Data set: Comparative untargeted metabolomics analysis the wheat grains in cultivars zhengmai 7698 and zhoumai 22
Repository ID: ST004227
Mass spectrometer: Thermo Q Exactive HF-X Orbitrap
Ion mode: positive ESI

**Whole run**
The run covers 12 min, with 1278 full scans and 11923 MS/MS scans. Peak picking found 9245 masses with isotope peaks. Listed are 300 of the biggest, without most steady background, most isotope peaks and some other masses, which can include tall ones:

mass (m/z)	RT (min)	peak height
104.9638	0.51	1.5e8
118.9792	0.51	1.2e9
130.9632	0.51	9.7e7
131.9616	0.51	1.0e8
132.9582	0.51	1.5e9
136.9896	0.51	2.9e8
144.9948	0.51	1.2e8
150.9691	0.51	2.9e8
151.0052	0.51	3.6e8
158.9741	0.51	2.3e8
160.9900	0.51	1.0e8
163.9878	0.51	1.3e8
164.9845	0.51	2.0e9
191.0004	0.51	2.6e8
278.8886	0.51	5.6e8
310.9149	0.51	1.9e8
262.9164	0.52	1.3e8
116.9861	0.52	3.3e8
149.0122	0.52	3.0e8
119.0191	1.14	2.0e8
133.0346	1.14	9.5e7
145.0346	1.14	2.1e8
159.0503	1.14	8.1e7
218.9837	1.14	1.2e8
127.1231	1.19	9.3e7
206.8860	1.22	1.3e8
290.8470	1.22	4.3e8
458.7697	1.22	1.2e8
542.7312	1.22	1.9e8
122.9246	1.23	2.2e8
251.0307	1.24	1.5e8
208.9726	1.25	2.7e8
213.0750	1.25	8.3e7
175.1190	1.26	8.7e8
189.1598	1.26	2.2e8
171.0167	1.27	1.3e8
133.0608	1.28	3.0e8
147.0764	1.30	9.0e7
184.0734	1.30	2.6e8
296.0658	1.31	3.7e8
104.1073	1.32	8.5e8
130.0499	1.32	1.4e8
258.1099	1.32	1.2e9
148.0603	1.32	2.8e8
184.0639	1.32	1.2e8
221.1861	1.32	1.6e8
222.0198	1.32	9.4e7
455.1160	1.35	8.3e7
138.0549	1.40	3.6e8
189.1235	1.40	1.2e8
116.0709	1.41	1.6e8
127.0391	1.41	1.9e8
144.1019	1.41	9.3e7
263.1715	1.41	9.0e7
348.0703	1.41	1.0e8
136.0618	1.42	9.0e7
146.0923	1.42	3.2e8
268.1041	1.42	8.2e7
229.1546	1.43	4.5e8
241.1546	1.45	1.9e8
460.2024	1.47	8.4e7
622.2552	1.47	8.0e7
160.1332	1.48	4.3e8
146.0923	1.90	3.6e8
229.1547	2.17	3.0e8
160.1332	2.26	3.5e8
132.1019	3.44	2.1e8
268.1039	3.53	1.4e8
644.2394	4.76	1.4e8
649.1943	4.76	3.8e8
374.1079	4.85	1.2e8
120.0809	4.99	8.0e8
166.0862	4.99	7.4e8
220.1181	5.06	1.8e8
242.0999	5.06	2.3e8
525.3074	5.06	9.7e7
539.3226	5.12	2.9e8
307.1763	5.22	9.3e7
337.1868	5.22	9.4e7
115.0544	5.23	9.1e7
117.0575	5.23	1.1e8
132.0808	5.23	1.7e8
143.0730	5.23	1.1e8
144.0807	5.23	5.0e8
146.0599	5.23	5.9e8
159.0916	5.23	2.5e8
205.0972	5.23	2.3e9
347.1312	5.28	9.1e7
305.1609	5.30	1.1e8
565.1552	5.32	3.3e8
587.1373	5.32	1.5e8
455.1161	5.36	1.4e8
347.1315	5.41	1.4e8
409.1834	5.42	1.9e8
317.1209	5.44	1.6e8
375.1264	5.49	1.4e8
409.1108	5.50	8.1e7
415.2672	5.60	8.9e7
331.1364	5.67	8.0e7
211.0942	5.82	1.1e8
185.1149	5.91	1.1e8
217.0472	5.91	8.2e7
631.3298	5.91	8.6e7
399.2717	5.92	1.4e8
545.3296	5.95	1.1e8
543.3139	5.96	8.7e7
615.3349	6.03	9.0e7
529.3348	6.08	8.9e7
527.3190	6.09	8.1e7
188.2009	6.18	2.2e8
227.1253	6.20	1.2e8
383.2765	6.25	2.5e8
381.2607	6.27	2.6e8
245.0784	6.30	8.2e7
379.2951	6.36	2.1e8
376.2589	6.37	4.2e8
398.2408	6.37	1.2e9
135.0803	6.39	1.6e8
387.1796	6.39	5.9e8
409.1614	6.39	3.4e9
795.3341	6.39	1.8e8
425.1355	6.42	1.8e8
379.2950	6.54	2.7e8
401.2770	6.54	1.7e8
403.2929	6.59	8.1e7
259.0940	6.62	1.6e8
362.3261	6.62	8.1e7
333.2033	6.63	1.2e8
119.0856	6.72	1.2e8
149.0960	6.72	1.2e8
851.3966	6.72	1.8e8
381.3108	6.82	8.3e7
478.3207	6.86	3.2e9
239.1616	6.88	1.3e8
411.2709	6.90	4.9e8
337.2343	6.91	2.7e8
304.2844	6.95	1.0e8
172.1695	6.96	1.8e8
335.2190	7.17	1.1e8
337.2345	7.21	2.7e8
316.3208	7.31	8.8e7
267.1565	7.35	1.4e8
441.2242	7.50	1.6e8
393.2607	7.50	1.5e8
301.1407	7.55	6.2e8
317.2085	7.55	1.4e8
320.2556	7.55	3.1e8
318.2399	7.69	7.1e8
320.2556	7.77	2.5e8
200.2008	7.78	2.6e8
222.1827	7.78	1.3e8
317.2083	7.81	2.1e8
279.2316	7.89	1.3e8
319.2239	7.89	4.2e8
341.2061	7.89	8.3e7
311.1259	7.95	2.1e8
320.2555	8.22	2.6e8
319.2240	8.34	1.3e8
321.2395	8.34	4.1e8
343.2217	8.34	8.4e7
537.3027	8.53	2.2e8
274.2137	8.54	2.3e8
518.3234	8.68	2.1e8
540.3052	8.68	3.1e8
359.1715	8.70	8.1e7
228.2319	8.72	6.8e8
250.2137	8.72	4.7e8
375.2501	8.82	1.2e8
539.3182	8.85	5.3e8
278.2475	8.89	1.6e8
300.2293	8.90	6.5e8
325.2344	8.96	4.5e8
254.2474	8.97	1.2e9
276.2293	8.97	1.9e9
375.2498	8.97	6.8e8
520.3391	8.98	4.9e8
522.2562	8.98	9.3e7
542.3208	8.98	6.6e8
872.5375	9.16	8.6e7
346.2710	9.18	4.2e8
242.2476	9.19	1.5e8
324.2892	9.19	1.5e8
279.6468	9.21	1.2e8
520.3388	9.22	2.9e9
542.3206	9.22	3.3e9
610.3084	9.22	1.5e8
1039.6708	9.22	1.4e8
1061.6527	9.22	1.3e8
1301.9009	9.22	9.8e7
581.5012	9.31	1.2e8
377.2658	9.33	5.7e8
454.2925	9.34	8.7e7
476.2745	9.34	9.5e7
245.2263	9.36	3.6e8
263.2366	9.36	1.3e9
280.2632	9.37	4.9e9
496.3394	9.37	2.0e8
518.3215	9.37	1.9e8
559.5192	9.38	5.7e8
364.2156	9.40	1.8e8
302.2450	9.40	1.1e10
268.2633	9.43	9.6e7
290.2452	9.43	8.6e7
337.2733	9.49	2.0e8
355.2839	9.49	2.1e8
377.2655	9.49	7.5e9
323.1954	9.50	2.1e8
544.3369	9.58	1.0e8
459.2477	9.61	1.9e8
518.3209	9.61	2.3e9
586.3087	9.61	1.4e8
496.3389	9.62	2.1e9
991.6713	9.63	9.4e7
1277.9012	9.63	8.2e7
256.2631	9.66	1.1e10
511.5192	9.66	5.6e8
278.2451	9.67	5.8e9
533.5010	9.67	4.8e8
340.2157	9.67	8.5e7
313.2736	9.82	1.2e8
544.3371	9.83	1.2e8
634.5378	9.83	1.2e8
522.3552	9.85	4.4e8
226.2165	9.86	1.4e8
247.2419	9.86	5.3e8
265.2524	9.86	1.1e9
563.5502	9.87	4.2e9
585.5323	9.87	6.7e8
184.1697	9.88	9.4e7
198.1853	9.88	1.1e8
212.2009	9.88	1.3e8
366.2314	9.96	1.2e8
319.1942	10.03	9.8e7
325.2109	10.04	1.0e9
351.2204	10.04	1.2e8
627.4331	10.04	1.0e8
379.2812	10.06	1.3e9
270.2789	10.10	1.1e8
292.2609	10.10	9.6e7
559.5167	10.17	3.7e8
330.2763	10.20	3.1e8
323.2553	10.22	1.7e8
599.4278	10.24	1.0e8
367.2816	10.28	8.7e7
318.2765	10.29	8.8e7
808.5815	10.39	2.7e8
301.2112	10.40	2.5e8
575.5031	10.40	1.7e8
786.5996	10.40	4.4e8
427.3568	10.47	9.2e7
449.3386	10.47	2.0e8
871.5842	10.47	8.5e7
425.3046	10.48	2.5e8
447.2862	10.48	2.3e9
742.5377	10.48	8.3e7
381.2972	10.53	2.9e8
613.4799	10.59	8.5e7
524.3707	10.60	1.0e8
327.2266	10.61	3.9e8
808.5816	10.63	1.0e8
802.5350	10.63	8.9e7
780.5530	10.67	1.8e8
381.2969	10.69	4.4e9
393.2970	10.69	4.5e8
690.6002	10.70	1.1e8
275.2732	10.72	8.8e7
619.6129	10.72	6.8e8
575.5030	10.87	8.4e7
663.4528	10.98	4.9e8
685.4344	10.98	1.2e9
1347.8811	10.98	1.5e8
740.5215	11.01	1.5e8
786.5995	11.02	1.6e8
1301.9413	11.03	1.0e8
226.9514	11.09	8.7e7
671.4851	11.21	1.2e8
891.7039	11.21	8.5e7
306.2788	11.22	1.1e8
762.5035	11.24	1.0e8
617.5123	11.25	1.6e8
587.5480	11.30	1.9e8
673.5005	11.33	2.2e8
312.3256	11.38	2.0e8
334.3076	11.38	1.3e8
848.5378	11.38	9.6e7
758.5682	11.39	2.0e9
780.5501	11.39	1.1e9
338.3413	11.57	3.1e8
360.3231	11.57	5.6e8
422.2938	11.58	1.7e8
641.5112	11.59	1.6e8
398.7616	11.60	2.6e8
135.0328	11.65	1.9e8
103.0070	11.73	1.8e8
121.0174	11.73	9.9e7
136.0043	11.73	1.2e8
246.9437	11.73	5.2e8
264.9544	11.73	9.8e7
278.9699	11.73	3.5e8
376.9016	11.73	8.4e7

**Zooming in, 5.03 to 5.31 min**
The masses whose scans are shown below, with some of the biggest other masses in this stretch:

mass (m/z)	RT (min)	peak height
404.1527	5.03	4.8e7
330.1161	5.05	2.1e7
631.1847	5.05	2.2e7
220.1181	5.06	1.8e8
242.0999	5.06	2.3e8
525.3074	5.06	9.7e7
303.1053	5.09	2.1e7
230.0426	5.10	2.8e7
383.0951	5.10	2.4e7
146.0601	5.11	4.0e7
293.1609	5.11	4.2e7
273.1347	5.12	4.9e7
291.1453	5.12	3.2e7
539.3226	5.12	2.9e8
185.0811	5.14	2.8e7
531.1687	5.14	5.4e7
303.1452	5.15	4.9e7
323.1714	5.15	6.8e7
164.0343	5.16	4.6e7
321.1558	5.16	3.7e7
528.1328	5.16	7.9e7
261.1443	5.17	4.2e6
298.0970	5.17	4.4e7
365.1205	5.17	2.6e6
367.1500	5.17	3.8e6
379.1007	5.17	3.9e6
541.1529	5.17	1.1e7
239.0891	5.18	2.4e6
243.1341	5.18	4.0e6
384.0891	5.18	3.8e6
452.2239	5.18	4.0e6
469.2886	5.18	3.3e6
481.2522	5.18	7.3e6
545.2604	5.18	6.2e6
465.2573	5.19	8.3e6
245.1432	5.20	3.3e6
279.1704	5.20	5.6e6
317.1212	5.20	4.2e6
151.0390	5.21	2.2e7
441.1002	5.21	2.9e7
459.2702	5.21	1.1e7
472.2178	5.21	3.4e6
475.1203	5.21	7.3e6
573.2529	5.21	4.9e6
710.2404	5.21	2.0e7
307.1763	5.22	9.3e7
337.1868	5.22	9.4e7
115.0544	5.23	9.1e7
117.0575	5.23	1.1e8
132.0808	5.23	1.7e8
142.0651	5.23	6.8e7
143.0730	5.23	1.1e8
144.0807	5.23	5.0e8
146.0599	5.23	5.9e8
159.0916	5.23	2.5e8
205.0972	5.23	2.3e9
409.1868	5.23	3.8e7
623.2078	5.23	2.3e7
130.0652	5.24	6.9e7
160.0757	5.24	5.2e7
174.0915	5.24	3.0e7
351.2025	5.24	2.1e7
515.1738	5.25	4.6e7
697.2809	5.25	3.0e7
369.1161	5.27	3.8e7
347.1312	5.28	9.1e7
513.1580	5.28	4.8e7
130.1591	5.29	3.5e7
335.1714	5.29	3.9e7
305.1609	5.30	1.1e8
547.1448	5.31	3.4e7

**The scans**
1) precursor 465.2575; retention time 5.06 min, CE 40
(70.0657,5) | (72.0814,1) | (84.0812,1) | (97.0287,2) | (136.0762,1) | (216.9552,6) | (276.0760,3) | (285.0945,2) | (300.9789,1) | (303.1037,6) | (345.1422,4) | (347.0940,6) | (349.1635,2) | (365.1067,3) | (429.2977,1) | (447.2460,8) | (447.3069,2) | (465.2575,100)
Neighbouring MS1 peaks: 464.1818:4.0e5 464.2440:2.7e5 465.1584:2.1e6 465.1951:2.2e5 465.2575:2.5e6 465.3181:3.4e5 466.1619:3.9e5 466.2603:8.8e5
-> Small ions: 136.0762 C8H10NO+, 97.0287 C5H5O2+, 84.0812 C5H10N+, 72.0814 C4H10N+, 70.0657 C4H8N+. Commonly read as 136.0762 (tyrosine immonium), 84.0812 (lysine or pipecolate immonium), 70.0657 (proline immonium), though other structures fit. No formula scored well. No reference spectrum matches. The spectrum may be mixed.

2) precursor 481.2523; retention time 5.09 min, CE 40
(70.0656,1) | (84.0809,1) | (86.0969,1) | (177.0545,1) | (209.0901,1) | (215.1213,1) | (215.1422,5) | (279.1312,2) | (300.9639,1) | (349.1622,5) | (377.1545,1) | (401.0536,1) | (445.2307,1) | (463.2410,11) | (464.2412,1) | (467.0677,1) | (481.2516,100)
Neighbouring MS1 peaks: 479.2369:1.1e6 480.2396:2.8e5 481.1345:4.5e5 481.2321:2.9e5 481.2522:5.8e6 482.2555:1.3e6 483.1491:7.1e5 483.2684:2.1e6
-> Small ions: 84.0809 C5H10N+, 70.0656 C4H8N+. No formula scored well. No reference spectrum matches.

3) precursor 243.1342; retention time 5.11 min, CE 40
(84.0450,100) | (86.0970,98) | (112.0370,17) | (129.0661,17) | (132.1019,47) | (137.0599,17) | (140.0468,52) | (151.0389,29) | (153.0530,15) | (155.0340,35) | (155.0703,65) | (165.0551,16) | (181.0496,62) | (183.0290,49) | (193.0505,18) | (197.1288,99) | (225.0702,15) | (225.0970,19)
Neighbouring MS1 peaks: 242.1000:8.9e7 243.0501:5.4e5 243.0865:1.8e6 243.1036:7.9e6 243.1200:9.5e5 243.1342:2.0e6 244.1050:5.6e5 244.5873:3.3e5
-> Ion formula probably C11H19N2O4+. (p = 0.82) Class: Carboxylic acids and derivatives. The spectrum may be mixed.
Ranked candidates for C11H18N2O4 [M+H]+: Pyroglutamylleucine, CC(C)CC(NC(=O)C1CCC(=O)N1)C(=O)O 12% | other 88%
Fragment ions: 84.0450 C4H6NO+ | 86.0970 C5H12N+ | 129.0661 C5H9N2O2+ | 132.1019 C6H14NO2+ | 137.0599 C8H9O2+ | 140.0468 C7H8O3+• | 151.0389 C8H7O3+ | 155.0340 C7H7O4+ | 155.0703 C8H11O3+ | 165.0551 C9H9O3+ | 197.1288 C10H17N2O2+

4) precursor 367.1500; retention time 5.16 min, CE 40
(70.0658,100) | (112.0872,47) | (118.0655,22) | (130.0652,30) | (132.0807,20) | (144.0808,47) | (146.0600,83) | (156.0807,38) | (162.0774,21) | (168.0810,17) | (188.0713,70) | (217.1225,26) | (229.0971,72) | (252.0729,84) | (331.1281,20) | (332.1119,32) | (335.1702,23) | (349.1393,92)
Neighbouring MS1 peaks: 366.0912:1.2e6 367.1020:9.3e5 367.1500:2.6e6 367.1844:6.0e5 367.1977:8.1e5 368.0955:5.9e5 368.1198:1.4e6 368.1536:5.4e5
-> C17H23N2O7+; most likely C17H22N2O7 as [M+H]+. No structure assigned. (p = 0.77) The spectrum may be mixed.
Fragment ions: 70.0658 C4H8N+ | 118.0655 C8H8N+ | 130.0652 C9H8N+ | 132.0807 C9H10N+ | 144.0808 C10H10N+ | 146.0600 C9H8NO+ | 156.0807 C11H10N+ | 162.0774 C6H12NO4+ | 168.0810 C12H10N+ | 188.0713 C11H10NO2+ | 217.1225 C14H17O2+ | 229.0971 C13H13N2O2+ | 331.1281 C17H19N2O5+ | 349.1393 C17H21N2O6+

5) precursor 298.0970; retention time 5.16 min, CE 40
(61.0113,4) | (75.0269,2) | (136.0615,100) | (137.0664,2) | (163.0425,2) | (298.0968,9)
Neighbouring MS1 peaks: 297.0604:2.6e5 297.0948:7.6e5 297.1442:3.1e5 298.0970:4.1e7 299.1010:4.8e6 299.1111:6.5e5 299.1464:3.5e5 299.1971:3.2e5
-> 5'-methylthioadenosine, C11H15N5O3S, [M+H]+, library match (level 2). SMILES CSCC1OC(n2cnc3c(N)ncnc32)C(O)C1O.
Fragment ions: 61.0113 C2H5S+ | 75.0269 C3H7S+ | 136.0615 C5H6N5+ protonated adenine | 163.0425 C6H11O3S+ from *C1OC(CSC)C(O)C1O | 298.0968 C11H16N5O3S+ (precursor)

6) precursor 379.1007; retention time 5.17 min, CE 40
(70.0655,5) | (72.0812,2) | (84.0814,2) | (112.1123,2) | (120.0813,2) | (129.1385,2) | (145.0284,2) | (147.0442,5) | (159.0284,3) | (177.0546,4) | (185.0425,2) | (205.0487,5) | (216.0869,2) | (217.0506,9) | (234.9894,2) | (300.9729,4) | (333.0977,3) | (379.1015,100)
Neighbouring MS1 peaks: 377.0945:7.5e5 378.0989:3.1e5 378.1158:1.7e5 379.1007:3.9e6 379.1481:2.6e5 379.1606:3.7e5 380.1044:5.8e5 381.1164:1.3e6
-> Small ions: 129.1385 C7H17N2+, 120.0813 C8H10N+, 112.1123 C7H14N+, 84.0814 C5H10N+, 72.0812 C4H10N+, 70.0655 C4H8N+. Commonly read as 120.0813 (phenylalanine immonium), 84.0814 (lysine or pipecolate immonium), 70.0655 (proline immonium), though other structures fit. Ranked ion formulas (unconfirmed): C12H20N4O8P+ 0.21. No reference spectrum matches.

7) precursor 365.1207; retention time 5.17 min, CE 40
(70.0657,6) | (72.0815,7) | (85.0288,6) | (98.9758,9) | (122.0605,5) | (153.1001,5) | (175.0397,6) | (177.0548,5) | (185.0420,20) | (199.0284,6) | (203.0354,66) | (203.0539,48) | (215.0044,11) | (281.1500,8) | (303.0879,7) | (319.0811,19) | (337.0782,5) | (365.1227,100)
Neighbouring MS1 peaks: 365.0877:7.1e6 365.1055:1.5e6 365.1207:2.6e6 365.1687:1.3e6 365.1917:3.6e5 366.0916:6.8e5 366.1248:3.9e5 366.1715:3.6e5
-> Small ions: 122.0605 C7H8NO+, 85.0288 C4H5O2+, 72.0815 C4H10N+, 70.0657 C4H8N+. No formula scored well. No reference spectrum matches. The spectrum may be mixed.

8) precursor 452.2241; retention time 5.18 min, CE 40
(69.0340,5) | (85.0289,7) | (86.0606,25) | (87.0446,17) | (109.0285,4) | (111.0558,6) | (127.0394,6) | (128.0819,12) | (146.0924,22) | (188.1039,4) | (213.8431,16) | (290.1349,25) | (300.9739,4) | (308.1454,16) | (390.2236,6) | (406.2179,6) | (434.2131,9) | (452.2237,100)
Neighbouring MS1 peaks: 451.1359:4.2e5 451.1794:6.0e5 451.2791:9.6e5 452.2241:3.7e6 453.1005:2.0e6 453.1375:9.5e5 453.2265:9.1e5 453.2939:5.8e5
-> C18H34N3O10+; most likely C18H33N3O10 as [M+H]+. No structure assigned. (p = 0.80).
Fragment ions: 69.0340 C4H5O+ | 85.0289 C4H5O2+ | 86.0606 C4H8NO+ | 87.0446 C4H7O2+ | 109.0285 C6H5O2+ | 111.0558 C5H7N2O+ | 127.0394 C6H7O3+ | 128.0819 C5H10N3O+ | 146.0924 C5H12N3O2+ | 188.1039 C7H14N3O3+ | 290.1349 C11H20N3O6+ | 308.1454 C11H22N3O7+ | 390.2236 C17H32N3O7+ | 406.2179 C17H32N3O8+ | 434.2131 C18H32N3O9+ | 452.2237 C18H34N3O10+ (precursor)

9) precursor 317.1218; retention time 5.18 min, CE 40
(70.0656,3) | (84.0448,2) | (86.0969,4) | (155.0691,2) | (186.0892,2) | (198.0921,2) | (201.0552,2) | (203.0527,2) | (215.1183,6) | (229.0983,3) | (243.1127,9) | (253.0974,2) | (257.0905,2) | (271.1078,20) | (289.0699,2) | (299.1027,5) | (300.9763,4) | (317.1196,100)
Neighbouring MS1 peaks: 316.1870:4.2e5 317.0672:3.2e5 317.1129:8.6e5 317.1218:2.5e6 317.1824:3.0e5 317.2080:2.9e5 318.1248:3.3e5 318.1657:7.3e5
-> Neutral losses: C6H10O5 to 155.0691. Small ions: 86.0969 C5H12N+, 84.0448 C4H6NO+, 70.0656 C4H8N+. Commonly read as 86.0969 (leucine or isoleucine immonium), though other structures fit. No formula scored well. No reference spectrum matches.

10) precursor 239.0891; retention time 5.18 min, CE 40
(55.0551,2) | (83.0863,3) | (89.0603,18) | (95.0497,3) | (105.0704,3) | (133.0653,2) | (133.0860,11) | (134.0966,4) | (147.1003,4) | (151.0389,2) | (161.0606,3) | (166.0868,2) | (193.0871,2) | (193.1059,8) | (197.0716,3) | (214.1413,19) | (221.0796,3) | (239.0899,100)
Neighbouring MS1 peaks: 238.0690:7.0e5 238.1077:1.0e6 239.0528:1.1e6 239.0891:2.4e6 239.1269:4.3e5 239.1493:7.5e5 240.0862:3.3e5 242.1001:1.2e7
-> Small ions: 134.0966 C9H12N+, 95.0497 C6H7O+, 89.0603 C4H9O2+, 83.0863 C6H11+, 55.0551 C4H7+. Commonly read as 89.0603 (polyethylene glycol unit), though other structures fit. No formula scored well. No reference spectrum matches. The spectrum may be mixed.

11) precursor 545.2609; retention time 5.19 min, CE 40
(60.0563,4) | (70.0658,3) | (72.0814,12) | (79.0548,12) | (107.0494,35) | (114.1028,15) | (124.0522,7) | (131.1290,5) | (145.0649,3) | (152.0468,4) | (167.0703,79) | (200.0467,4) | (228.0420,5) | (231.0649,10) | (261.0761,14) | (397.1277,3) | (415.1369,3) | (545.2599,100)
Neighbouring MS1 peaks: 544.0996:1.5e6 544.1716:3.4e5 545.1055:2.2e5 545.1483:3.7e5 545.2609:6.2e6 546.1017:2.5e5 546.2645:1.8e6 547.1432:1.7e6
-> Small ions: 131.1290 C5H15N4+, 114.1028 C5H12N3+, 107.0494 C7H7O+, 79.0548 C6H7+, 72.0814 C4H10N+. Ranked ion formulas (unconfirmed): C27H37N4O8+ 0.46. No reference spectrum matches.

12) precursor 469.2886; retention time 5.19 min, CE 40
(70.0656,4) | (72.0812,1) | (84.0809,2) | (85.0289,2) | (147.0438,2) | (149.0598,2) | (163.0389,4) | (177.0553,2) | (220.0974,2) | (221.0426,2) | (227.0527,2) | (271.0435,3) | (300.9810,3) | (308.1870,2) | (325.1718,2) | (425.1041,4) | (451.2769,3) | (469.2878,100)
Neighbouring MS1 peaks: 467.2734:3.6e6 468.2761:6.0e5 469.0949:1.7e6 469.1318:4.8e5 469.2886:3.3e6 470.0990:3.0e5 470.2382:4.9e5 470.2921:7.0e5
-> Small ions: 85.0289 C4H5O2+, 84.0809 C5H10N+, 72.0812 C4H10N+, 70.0656 C4H8N+. Commonly read as 84.0809 (lysine or pipecolate immonium), 70.0656 (proline immonium), though other structures fit. No formula scored well. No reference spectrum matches.

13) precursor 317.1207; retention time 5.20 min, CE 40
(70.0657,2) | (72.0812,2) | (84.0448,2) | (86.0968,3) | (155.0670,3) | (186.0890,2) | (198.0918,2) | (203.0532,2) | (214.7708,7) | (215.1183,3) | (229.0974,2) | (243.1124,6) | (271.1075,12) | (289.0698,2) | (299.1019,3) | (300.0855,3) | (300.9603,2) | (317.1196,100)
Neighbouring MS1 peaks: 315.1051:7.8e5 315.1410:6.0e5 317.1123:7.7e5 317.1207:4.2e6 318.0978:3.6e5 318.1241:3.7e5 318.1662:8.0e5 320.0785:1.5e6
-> Small ions: 86.0968 C5H12N+, 84.0448 C4H6NO+, 72.0812 C4H10N+, 70.0657 C4H8N+. Commonly read as 86.0968 (leucine or isoleucine immonium), 70.0657 (proline immonium), though other structures fit. No formula scored well. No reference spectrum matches.

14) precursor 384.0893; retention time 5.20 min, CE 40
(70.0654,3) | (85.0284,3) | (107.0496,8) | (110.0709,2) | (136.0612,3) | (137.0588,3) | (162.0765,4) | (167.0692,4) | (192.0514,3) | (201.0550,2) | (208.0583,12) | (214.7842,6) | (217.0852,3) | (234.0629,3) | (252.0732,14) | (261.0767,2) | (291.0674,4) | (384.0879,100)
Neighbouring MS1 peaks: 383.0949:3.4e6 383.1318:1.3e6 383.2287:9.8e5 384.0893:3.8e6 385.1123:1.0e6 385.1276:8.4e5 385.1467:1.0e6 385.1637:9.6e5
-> Neutral losses: C6H8O6 to 208.0583. Small ions: 110.0709 C5H8N3+, 107.0496 C7H7O+, 85.0284 C4H5O2+, 70.0654 C4H8N+. Commonly read as 110.0709 (histidine immonium), 70.0654 (proline immonium), though other structures fit. Ranked ion formulas (unconfirmed): C12H22N3O7S2+ 0.30. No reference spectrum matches.

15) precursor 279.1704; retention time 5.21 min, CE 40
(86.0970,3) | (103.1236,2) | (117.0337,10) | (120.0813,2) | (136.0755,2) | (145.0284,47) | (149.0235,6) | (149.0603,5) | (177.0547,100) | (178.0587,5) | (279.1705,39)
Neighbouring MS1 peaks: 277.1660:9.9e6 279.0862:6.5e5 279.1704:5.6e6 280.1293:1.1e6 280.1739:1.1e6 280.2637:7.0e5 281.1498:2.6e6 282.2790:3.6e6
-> [M+H]+ of C15H22N2O3, probably Feruloylcadaverine, COc1cc(C=CC(=O)NCCCCCN)ccc1O. (p = 0.71).
Ranked candidates for C15H22N2O3 [M+H]+: Feruloylcadaverine, COc1cc(C=CC(=O)NCCCCCN)ccc1O 71% | other 29%
Fragment ions: 117.0337 C8H5O+ | 145.0284 C9H5O2+ | 149.0235 C8H5O3+ | 149.0603 C9H9O2+ from *C=Cc1ccc(O)c(OC)c1 | 177.0547 C10H9O3+ feruloyl acylium | 279.1705 C15H23N2O3+ (precursor)

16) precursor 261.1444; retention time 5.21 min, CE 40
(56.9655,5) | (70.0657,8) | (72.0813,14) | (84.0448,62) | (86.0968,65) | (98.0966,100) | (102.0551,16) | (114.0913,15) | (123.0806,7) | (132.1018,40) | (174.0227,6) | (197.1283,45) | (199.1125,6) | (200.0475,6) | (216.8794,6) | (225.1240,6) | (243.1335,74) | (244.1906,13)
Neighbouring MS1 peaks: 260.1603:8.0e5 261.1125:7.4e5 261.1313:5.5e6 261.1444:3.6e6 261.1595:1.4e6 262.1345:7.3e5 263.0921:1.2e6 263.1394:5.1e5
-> C11H21N2O5+; most likely C11H20N2O5 as [M+H]+. No structure assigned. (p = 0.98).
Ranked candidates for C11H20N2O5 [M+H]+: glutamylisoleucine, CCC(C)C(NC(=O)C(N)CCC(=O)O)C(=O)O 8% | Glu-Leu, CC(C)CC(NC(=O)C(N)CCC(=O)O)C(=O)O 7% | other 85%
Fragment ions: 70.0657 C4H8N+ | 72.0813 C4H10N+ | 84.0448 C4H6NO+ | 86.0968 C5H12N+ | 98.0966 C6H12N+ | 102.0551 C4H8NO2+ | 114.0913 C6H12NO+ | 123.0806 C8H11O+ | 132.1018 C6H14NO2+ | 197.1283 C10H17N2O2+ | 225.1240 C11H17N2O3+ | 243.1335 C11H19N2O4+

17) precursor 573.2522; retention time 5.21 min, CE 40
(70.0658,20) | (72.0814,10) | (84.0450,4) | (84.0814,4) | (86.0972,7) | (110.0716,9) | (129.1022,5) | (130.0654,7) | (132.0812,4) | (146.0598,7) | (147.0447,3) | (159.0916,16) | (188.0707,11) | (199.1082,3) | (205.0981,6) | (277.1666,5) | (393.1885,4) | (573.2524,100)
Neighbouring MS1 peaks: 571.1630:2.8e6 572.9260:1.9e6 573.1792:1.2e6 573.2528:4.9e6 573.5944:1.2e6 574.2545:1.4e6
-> Ion formula probably C23H37N6O11+. The call may need more than this one scan. (p = 0.52).
Fragment ions: 70.0658 C4H8N+ | 72.0814 C4H10N+ | 84.0450 C4H6NO+ | 84.0814 C5H10N+ | 86.0972 C5H12N+ | 110.0716 C5H8N3+ | 129.1022 C6H13N2O+ | 130.0654 C9H8N+ | 132.0812 C9H10N+ | 146.0598 C9H8NO+ | 147.0447 C9H7O2+ | 159.0916 C10H11N2+ | 188.0707 C11H10NO2+ | 199.1082 C9H15N2O3+ | 205.0981 C11H13N2O2+ | 393.1885 C17H25N6O5+ | 573.2524 C23H37N6O11+ (precursor)

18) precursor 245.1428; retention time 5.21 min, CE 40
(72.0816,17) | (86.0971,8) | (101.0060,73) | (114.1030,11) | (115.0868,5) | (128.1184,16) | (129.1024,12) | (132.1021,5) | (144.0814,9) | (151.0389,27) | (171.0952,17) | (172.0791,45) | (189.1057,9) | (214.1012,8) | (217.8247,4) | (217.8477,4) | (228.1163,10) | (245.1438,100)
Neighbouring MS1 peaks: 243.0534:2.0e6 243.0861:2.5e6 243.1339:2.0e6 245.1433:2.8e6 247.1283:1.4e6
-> Neutral losses: NH3 to 228.1163, CH5N to 214.1012. Small ions: 128.1184 C6H14N3+, 115.0868 C5H11N2O+, 114.1030 C5H12N3+, 86.0971 C5H12N+, 72.0816 C4H10N+. No formula scored well. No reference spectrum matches.

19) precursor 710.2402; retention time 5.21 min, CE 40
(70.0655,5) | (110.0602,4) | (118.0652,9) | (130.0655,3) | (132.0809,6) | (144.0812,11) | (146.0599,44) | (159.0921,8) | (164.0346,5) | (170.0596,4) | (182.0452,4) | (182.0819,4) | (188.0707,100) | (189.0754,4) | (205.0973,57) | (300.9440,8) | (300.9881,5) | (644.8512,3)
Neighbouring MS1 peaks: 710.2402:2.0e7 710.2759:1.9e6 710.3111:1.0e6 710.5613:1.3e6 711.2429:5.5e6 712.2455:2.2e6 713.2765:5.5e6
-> Small ions: 159.0921 C10H11N2+, 144.0812 C10H10N+, 132.0809 C9H10N+, 118.0652 C8H8N+, 70.0655 C4H8N+. No formula scored well. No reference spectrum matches.

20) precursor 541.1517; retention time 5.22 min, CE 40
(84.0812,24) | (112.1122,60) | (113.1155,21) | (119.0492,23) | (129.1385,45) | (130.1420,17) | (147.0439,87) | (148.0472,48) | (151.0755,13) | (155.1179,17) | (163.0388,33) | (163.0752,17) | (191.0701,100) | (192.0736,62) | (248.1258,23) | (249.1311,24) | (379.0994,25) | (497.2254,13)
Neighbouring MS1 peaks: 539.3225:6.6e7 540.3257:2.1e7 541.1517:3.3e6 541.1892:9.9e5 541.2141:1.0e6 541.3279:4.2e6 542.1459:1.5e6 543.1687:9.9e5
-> Small ions: 129.1385 C7H17N2+, 112.1122 C7H14N+, 84.0812 C5H10N+. Commonly read as 84.0812 (lysine or pipecolate immonium), though other structures fit. No formula scored well. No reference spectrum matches. The spectrum may be mixed.

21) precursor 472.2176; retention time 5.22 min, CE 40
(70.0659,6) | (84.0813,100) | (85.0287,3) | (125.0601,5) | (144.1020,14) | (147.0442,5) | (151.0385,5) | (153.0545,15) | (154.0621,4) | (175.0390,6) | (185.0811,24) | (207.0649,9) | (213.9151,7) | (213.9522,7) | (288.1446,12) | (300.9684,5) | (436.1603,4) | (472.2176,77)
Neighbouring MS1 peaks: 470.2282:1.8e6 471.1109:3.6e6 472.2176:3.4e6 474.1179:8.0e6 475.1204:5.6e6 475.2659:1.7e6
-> C22H34NO10+; most likely C22H33NO10 as [M+H]+. No structure assigned. (p = 0.76).
Ranked candidates for C22H33NO10 [M+H]+: COc1cc(OC2OC(COC(=O)CCN3CCCC3)C(O)C(O)C2O)cc(OC)c1OC (in silico) 12% | other 88%
Fragment ions: 70.0659 C4H8N+ | 84.0813 C5H10N+ | 125.0601 C7H9O2+ | 144.1020 C7H14NO2+ | 147.0442 C9H7O2+ | 151.0385 C8H7O3+ | 153.0545 C8H9O3+ | 175.0390 C10H7O3+ | 185.0811 C9H13O4+ | 207.0649 C11H11O4+ | 288.1446 C13H22NO6+ | 472.2176 C22H34NO10+ (precursor)

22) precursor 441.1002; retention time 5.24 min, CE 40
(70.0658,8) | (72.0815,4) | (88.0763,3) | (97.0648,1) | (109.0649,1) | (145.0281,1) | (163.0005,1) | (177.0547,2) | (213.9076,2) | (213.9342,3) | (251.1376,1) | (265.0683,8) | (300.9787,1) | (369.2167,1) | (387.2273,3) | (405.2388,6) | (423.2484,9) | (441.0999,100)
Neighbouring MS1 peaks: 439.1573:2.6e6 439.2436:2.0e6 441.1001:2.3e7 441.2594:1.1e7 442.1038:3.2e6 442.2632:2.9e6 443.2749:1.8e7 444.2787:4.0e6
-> Neutral losses: C6H8O6 to 265.0683. Small ions: 109.0649 C7H9O+, 88.0763 C4H10NO+, 72.0815 C4H10N+, 70.0658 C4H8N+. Commonly read as 70.0658 (proline immonium), though other structures fit. No formula scored well. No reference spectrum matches.

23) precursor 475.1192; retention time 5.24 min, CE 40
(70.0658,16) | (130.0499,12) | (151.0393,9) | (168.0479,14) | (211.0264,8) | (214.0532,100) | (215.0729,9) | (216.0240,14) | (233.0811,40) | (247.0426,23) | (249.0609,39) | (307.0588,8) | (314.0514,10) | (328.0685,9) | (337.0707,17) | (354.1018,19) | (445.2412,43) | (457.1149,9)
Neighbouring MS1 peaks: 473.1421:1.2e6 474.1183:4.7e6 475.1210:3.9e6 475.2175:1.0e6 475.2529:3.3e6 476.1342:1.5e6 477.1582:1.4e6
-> Ion formula probably C18H24N3O10S+. What was isolated is the M+1 isotope of that ion. (p = 0.55) The spectrum may be mixed.

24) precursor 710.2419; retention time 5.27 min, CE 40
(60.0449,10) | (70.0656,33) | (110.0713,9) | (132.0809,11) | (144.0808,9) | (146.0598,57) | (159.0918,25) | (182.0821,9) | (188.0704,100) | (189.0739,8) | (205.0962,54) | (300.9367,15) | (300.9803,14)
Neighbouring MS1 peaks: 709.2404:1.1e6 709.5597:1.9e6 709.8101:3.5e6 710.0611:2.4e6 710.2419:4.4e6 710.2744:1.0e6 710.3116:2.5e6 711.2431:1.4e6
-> Small ions: 159.0918 C10H11N2+, 144.0808 C10H10N+, 132.0809 C9H10N+, 110.0713 C5H8N3+, 70.0656 C4H8N+, 60.0449 C2H6NO+. Commonly read as 159.0918 (tryptophan immonium), 70.0656 (proline immonium), though other structures fit. No formula scored well. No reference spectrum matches. The spectrum may be mixed.

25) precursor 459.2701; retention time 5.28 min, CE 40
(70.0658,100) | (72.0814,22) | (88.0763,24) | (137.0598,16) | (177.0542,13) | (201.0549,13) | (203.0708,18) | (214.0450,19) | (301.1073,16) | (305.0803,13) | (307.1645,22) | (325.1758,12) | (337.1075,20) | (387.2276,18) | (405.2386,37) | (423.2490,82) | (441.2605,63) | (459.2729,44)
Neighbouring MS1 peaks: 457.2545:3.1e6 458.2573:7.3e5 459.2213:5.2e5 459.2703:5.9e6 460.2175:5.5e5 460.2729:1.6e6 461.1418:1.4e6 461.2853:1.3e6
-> Neutral losses: H2O to 441.2605, 2 H2O to 423.2490, 3 H2O to 405.2386. Ranked ion formulas (unconfirmed): C22H39N2O8+ 0.79. Top candidate: [M+H]+ of C22H38N2O8. Under C22H39N2O8+: assigned product ions: 441.2605 C22H37N2O7+, 423.2490 C22H35N2O6+, 405.2386 C22H33N2O5+, 387.2276 C22H31N2O4+, 325.1758 C16H25N2O5+, 203.0708 C12H11O3+, 201.0549 C12H9O3+, 177.0542 C10H9O3+, 137.0598 C8H9O2+, 88.0763 C4H10NO+, 72.0814 C4H10N+, 70.0658 C4H8N+. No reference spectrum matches.

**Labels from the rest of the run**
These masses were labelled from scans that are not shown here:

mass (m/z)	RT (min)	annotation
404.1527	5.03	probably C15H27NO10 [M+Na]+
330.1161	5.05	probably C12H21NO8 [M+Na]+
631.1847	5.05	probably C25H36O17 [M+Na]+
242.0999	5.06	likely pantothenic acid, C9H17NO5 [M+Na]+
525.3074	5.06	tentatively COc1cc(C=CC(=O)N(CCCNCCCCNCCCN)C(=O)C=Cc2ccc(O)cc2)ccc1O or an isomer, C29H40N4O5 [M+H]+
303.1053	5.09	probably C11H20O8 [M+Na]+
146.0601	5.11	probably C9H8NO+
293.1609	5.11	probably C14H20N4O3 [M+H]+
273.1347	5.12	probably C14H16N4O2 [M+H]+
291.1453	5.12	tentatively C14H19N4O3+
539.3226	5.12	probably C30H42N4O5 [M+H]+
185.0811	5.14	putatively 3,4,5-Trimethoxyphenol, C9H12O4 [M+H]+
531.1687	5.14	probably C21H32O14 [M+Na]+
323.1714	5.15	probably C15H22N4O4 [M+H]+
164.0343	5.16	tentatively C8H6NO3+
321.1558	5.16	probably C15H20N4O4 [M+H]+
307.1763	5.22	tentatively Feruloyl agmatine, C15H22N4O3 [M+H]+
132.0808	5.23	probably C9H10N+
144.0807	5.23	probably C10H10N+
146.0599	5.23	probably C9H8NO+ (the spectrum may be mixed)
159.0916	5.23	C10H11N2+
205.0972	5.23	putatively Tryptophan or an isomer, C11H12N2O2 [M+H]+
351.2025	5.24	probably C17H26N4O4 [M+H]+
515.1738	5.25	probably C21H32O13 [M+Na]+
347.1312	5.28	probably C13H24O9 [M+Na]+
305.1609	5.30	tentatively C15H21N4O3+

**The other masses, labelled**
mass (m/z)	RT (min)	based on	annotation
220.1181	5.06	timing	probably [M+H]+ of the molecule that gives 242.0999 (likely pantothenic acid)
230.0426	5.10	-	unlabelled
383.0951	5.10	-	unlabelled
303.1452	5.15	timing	probably [M+H-H2O]+ of the molecule that gives 321.1558 (C15H20N4O4)
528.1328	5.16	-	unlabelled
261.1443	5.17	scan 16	probably C11H20N2O5 [M+H]+
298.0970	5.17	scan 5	putatively 5'-methylthioadenosine, C11H15N5O3S [M+H]+
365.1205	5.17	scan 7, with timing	probably [M+2Na-H]+ of the molecule that gives 321.1558 (C15H20N4O4)
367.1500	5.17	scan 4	probably C17H22N2O7 [M+H]+ (the spectrum may be mixed)
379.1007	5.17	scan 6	unlabelled
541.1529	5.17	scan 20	unlabelled
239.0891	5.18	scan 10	unlabelled
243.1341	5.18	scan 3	tentatively C11H19N2O4+ (the spectrum may be mixed)
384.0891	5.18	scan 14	unlabelled
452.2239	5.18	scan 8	probably C18H33N3O10 [M+H]+
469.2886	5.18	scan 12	unlabelled
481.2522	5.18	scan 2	unlabelled
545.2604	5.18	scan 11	unlabelled
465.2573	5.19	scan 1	unlabelled
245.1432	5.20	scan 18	unlabelled
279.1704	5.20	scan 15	likely Feruloylcadaverine, C15H22N2O3 [M+H]+
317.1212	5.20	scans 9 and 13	unlabelled
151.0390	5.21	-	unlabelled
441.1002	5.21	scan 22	unlabelled
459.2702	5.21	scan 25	unlabelled
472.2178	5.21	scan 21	probably C22H33NO10 [M+H]+
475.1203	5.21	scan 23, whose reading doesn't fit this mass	unlabelled
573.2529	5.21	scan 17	tentatively C23H37N6O11+
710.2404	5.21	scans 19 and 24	unlabelled
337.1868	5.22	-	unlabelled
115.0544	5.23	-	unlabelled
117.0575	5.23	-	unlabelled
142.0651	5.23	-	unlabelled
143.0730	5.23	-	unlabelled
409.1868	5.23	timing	probably [2M+H]+ of the molecule that gives 205.0972 (putatively Tryptophan or an isomer)
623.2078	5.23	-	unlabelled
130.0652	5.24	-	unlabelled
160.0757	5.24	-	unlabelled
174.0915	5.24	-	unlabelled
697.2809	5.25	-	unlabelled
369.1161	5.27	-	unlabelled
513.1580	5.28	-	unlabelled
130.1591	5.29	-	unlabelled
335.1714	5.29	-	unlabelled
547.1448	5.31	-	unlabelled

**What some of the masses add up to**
- At 5.06 min, 2 masses probably come from one molecule, likely pantothenic acid (C9H17NO5): 242.0999 [M+Na]+ and 220.1181 [M+H]+.
- At 5.16 min, 3 masses probably come from one molecule, C15H20N4O4: 321.1558 [M+H]+, 303.1452 [M+H-H2O]+ and 365.1205 [M+2Na-H]+.
- At 5.23 min, 2 masses probably come from one molecule, putatively Tryptophan or an isomer (C11H12N2O2): 205.0972 [M+H]+ and 409.1868 [2M+H]+.